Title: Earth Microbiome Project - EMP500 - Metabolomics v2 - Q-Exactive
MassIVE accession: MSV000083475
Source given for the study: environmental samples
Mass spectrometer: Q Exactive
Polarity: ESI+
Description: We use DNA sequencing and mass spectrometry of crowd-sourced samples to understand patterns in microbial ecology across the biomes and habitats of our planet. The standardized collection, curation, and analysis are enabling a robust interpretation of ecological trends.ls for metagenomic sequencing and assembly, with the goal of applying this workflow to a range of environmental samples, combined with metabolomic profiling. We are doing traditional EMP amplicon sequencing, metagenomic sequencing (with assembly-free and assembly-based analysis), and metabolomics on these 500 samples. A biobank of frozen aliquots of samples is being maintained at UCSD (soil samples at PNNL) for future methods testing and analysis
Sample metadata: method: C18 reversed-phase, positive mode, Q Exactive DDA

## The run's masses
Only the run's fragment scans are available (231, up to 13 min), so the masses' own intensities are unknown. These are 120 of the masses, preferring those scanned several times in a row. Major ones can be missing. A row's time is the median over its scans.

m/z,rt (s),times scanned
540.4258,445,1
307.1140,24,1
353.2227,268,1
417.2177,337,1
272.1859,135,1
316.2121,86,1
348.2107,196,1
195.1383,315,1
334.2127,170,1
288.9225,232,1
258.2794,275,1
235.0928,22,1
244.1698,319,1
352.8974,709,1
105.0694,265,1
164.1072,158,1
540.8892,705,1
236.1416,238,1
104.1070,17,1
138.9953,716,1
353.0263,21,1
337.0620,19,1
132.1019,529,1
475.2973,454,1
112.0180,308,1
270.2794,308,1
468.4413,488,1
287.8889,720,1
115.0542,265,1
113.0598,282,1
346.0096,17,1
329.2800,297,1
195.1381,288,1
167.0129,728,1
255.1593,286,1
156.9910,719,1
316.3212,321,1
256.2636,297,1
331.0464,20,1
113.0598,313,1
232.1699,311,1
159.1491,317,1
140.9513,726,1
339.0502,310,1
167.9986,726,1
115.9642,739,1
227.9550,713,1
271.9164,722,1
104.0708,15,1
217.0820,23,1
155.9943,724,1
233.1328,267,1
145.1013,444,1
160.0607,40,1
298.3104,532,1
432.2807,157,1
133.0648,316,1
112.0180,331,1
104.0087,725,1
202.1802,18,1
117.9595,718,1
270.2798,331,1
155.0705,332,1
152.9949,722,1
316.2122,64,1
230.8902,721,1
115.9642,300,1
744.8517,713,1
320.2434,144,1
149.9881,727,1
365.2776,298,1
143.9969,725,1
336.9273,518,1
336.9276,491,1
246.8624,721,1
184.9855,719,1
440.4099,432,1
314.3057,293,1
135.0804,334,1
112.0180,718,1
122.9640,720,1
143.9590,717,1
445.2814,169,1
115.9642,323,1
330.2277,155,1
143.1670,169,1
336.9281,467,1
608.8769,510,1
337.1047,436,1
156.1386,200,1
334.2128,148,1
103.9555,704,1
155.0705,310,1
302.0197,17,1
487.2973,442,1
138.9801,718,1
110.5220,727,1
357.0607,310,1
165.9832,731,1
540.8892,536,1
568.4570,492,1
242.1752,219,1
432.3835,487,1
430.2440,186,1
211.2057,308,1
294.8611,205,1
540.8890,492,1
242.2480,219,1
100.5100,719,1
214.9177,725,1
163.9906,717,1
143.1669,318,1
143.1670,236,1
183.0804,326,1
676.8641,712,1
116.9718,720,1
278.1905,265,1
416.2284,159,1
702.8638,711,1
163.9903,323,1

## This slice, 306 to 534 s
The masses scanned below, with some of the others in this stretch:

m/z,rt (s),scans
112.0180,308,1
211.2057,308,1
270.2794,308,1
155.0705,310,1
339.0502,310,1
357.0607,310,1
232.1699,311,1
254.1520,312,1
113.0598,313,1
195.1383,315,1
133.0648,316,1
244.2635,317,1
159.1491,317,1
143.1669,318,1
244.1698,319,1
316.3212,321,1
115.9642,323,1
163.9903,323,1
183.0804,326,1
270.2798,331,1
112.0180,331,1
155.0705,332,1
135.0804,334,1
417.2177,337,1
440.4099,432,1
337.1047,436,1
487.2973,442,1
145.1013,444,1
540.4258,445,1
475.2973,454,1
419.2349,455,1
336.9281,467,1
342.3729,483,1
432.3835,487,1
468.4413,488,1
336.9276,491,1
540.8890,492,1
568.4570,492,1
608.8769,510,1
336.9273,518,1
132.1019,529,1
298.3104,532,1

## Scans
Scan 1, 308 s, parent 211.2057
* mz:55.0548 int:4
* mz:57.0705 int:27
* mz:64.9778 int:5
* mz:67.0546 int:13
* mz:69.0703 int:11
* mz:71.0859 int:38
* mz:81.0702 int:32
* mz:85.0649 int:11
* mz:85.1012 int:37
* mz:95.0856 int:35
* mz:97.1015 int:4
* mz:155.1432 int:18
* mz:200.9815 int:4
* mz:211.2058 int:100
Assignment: Composition C14H27O+; not identified further. Class: Fatty Acyls.
Peaks: 55.0548 C4H7+; 57.0705 C4H9+; 67.0546 C5H7+; 69.0703 C5H9+; 71.0859 C5H11+; 81.0702 C6H9+; 85.0649 C5H9O+; 85.1012 C6H13+; 95.0856 C7H11+; 97.1015 C7H13+; 155.1432 C10H19O+ (loss of C4H8); 211.2058 C14H27O+ (precursor)

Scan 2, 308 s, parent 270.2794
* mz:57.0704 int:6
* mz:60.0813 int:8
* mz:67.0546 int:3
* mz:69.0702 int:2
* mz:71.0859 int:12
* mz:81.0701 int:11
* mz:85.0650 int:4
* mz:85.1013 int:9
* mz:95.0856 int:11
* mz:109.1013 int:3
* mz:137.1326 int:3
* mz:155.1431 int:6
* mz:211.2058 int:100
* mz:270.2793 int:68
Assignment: [M]+ of C17H36NO; best candidate, uncertain: trimethyl(5-oxotetradecyl)azanium, CCCCCCCCCC(=O)CCCC[N+](C)(C)C.
Peaks: 57.0704 C4H9+; 60.0813 C3H10N+; 71.0859 C5H11+; 81.0701 C6H9+; 85.0650 C5H9O+; 85.1013 C6H13+; 95.0856 C7H11+; 155.1431 C10H19O+; 211.2058 C14H27O+ (loss of C3H9N); 270.2793 C17H36NO+ (precursor)
Structure candidates for C17H36NO [M]+, most likely first: trimethyl(5-oxotetradecyl)azanium, CCCCCCCCCC(=O)CCCC[N+](C)(C)C: 55%; not listed: 45%

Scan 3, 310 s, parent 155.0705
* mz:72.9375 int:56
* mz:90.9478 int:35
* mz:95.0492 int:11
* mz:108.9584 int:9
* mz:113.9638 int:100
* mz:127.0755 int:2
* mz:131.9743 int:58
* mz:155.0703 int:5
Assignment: Composition C8H11O3+; not identified further. Much of the strong signal is not assigned to this ion.

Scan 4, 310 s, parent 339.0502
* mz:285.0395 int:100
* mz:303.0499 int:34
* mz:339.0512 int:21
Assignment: Tentative composition C18H11O7+.
Peaks: 285.0395 C15H9O6+ (loss of C3H2O); 339.0512 C18H11O7+ (precursor)

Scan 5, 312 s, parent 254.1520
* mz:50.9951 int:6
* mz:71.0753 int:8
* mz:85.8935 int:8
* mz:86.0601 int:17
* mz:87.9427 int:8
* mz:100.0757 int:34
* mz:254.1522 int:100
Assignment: Likely formula C15H21NO ([M+Na]+, ion C15H21NNaO+). Class: Benzene and substituted derivatives. Another ion of the same compound would help confirm this.
Peaks: 86.0601 C4H8NO+; 100.0757 C5H10NO+; 254.1522 C15H21NNaO+ (precursor)

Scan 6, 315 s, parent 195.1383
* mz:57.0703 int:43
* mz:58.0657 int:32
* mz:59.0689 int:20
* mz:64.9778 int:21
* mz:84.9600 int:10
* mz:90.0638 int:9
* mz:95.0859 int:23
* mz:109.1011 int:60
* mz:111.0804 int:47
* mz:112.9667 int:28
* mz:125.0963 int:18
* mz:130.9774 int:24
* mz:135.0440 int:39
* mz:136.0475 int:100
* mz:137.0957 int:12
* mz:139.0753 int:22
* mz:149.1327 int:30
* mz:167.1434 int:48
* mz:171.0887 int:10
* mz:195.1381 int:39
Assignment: Composition C12H19O2+; not identified further.
Peaks: 57.0703 C4H9+; 95.0859 C7H11+; 109.1011 C8H13+ (loss of C4H6O2); 111.0804 C7H11O+ (loss of C5H8O); 125.0963 C8H13O+ (loss of C4H6O); 137.0957 C9H13O+ (loss of C3H6O); 139.0753 C8H11O2+ (loss of C4H8); 149.1327 C11H17+ (loss of CH2O2); 167.1434 C11H19O+ (loss of CO); 195.1381 C12H19O2+ (precursor)

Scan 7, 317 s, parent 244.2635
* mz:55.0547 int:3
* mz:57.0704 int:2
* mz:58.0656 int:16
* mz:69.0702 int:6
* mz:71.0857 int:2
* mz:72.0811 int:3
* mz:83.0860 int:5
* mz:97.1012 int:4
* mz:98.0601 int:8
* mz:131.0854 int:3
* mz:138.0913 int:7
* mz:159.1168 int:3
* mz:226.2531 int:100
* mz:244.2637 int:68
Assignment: Likely formula C15H33NO ([M+H]+, ion C15H34NO+).
Peaks: 58.0656 C3H8N+; 69.0702 C5H9+; 83.0860 C6H11+; 226.2531 C15H32N+ (loss of H2O); 244.2637 C15H34NO+ (precursor)

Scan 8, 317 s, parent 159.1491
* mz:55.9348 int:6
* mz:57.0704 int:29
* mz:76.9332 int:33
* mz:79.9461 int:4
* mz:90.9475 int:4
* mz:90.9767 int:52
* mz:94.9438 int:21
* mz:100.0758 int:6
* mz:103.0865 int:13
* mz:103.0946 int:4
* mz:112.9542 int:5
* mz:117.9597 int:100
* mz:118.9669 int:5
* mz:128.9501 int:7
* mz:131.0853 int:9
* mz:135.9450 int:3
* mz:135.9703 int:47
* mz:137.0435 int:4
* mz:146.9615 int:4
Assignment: Composition C8H19N2O+; not identified further. This scan alone may not settle the call. Much of the strong signal is not assigned to this ion.

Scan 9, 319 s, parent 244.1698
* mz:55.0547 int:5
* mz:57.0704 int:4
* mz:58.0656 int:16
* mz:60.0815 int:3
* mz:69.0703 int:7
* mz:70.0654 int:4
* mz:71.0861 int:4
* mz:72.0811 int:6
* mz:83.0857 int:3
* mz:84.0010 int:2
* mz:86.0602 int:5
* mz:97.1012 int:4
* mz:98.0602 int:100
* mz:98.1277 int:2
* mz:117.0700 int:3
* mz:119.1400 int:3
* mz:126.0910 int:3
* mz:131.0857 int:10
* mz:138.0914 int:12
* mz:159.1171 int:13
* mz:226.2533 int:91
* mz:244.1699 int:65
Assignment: Tentative composition C16H22NO+.
Peaks: 55.0547 C4H7+; 58.0656 C3H8N+; 69.0703 C5H9+; 72.0811 C4H10N+; 86.0602 C4H8NO+; 97.1012 C7H13+; 98.0602 C5H8NO+; 131.0857 C10H11+; 138.0914 C8H12NO+; 159.1171 C12H15+ (loss of C4H7NO); 244.1699 C16H22NO+ (precursor)

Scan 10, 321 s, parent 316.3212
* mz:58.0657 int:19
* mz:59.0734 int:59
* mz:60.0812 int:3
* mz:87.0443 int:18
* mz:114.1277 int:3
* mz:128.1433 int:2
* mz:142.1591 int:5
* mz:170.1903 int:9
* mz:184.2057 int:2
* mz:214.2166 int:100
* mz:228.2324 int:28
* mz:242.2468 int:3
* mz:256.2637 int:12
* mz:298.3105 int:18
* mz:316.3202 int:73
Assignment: Composition C19H42NO2+; not identified further.
Peaks: 58.0657 C3H8N+; 87.0443 C4H7O2+; 142.1591 C9H20N+; 170.1903 C11H24N+; 214.2166 C13H28NO+; 228.2324 C14H30NO+ (loss of C5H12O); 256.2637 C16H34NO+ (loss of C3H8O); 298.3105 C19H40NO+ (loss of H2O); 316.3202 C19H42NO2+ (precursor)

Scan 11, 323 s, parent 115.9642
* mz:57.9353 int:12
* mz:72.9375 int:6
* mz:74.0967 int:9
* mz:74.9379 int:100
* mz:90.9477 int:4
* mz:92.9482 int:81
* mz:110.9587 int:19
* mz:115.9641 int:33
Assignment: Likely inorganic or metal-containing ion.

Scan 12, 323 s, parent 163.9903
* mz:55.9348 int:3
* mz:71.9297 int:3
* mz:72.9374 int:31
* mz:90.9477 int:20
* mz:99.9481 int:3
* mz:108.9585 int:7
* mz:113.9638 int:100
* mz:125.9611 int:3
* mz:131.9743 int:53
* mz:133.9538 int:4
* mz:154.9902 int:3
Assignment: Likely inorganic or metal-containing ion.

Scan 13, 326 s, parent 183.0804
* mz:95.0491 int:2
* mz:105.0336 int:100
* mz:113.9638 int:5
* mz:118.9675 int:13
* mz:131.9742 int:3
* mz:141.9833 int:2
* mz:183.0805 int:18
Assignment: [M+H]+ of C13H10O, probably Benzophenone, O=C(c1ccccc1)c1ccccc1. Class: Benzene and substituted derivatives.
Peaks: 105.0336 C7H5O+ benzoyl; 183.0805 C13H11O+ (precursor)
Structure candidates for C13H10O [M+H]+, most likely first: Benzophenone, O=C(c1ccccc1)c1ccccc1: 88%; not listed: 12%

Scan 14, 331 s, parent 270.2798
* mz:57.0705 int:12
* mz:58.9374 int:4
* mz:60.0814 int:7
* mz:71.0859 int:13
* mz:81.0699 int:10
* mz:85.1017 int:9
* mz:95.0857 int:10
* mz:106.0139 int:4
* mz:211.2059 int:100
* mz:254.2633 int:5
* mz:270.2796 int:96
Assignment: [M]+ of C17H36NO; best candidate, uncertain: trimethyl(5-oxotetradecyl)azanium, CCCCCCCCCC(=O)CCCC[N+](C)(C)C.
Peaks: 57.0705 C4H9+; 60.0814 C3H10N+; 71.0859 C5H11+; 81.0699 C6H9+; 85.1017 C6H13+; 95.0857 C7H11+; 211.2059 C14H27O+ (loss of C3H9N); 270.2796 C17H36NO+ (precursor)
Structure candidates for C17H36NO [M]+, most likely first: trimethyl(5-oxotetradecyl)azanium, CCCCCCCCCC(=O)CCCC[N+](C)(C)C: 54%; not listed: 46%

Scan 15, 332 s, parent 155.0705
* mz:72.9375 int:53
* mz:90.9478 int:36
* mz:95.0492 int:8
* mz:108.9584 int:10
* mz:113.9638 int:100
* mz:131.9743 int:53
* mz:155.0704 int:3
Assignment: Composition C8H11O3+; not identified further. Much of the strong signal is not assigned to this ion.

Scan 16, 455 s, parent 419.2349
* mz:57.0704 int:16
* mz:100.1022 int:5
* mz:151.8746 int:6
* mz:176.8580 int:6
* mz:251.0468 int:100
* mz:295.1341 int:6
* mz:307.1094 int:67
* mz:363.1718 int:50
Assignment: Composition C24H36O4P+; not identified further. Class: Organic phosphoric acids and derivatives. May be an in-source fragment.
Peaks: 57.0704 C4H9+; 251.0468 C12H12O4P+; 307.1094 C16H20O4P+; 363.1718 C20H28O4P+ (loss of C4H8)

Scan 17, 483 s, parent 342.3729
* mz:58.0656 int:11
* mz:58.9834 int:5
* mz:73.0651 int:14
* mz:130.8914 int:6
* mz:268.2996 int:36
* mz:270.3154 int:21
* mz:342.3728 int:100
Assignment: Level 4: C22H48NO+.
Peaks: 58.0656 C3H8N+; 73.0651 C4H9O+; 268.2996 C18H38N+ (loss of C4H10O); 270.3154 C18H40N+ (loss of C4H8O); 342.3728 C22H48NO+ (precursor)

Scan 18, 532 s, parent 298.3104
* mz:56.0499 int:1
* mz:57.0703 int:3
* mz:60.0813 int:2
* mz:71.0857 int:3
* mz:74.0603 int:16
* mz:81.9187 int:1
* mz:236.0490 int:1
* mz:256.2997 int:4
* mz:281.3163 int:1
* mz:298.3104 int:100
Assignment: Likely formula C19H39NO ([M+H]+, ion C19H40NO+).
Peaks: 56.0499 C3H6N+; 57.0703 C4H9+; 60.0813 C3H10N+; 71.0857 C5H11+; 74.0603 C3H8NO+; 256.2997 C17H38N+ (loss of C2H2O); 298.3104 C19H40NO+ (precursor)
Structure candidates for C19H39NO [M+H]+, most likely first: N-hexadecyl-N-methylacetamide, CCCCCCCCCCCCCCCCN(C)C(C)=O: 18%; not listed: 82%

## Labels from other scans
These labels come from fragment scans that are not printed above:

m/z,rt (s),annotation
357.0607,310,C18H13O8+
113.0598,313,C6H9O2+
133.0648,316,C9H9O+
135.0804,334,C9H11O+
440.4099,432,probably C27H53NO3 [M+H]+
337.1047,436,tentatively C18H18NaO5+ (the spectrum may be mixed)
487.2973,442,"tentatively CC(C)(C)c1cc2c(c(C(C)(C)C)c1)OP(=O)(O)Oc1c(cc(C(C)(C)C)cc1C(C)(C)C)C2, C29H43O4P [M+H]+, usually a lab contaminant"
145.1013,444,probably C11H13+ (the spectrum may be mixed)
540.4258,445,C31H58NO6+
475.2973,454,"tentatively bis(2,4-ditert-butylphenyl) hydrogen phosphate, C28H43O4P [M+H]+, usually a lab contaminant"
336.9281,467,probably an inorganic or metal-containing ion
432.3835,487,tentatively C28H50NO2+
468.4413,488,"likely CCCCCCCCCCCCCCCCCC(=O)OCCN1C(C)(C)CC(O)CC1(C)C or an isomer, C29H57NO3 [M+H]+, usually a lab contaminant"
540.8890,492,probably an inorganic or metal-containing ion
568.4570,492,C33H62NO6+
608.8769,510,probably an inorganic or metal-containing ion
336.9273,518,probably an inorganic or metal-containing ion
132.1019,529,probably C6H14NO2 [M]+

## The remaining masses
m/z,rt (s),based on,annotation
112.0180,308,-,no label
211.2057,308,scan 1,C14H27O+
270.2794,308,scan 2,"tentatively trimethyl(5-oxotetradecyl)azanium, C17H36NO [M]+, usually a lab contaminant"
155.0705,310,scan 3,probably C8H11O3+ (the spectrum may be mixed)
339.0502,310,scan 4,tentatively C18H11O7+
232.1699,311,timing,probably [M+H]+ of the molecule that gives 254.1520 (C15H21NO)
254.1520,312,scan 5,probably C15H21NO [M+Na]+
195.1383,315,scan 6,C12H19O2+
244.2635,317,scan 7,probably C15H33NO [M+H]+
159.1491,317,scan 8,probably C8H19N2O+ (the spectrum may be mixed)
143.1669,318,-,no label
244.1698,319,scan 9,tentatively C16H22NO+
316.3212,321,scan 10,C19H42NO2+
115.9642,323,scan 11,probably an inorganic or metal-containing ion
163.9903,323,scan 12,probably an inorganic or metal-containing ion
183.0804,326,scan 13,"likely Benzophenone, C13H10O [M+H]+, usually a lab contaminant"
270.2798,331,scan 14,"tentatively trimethyl(5-oxotetradecyl)azanium, C17H36NO [M]+, usually a lab contaminant"
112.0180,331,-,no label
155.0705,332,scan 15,probably C8H11O3+ (the spectrum may be mixed)
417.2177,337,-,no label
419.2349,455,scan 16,C24H36O4P+
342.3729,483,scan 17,C22H48NO+
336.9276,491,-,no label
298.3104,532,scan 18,probably C19H39NO [M+H]+

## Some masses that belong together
- At 312 s, 2 masses probably come from one molecule, C15H21NO: 254.1520 [M+Na]+ and 232.1699 [M+H]+.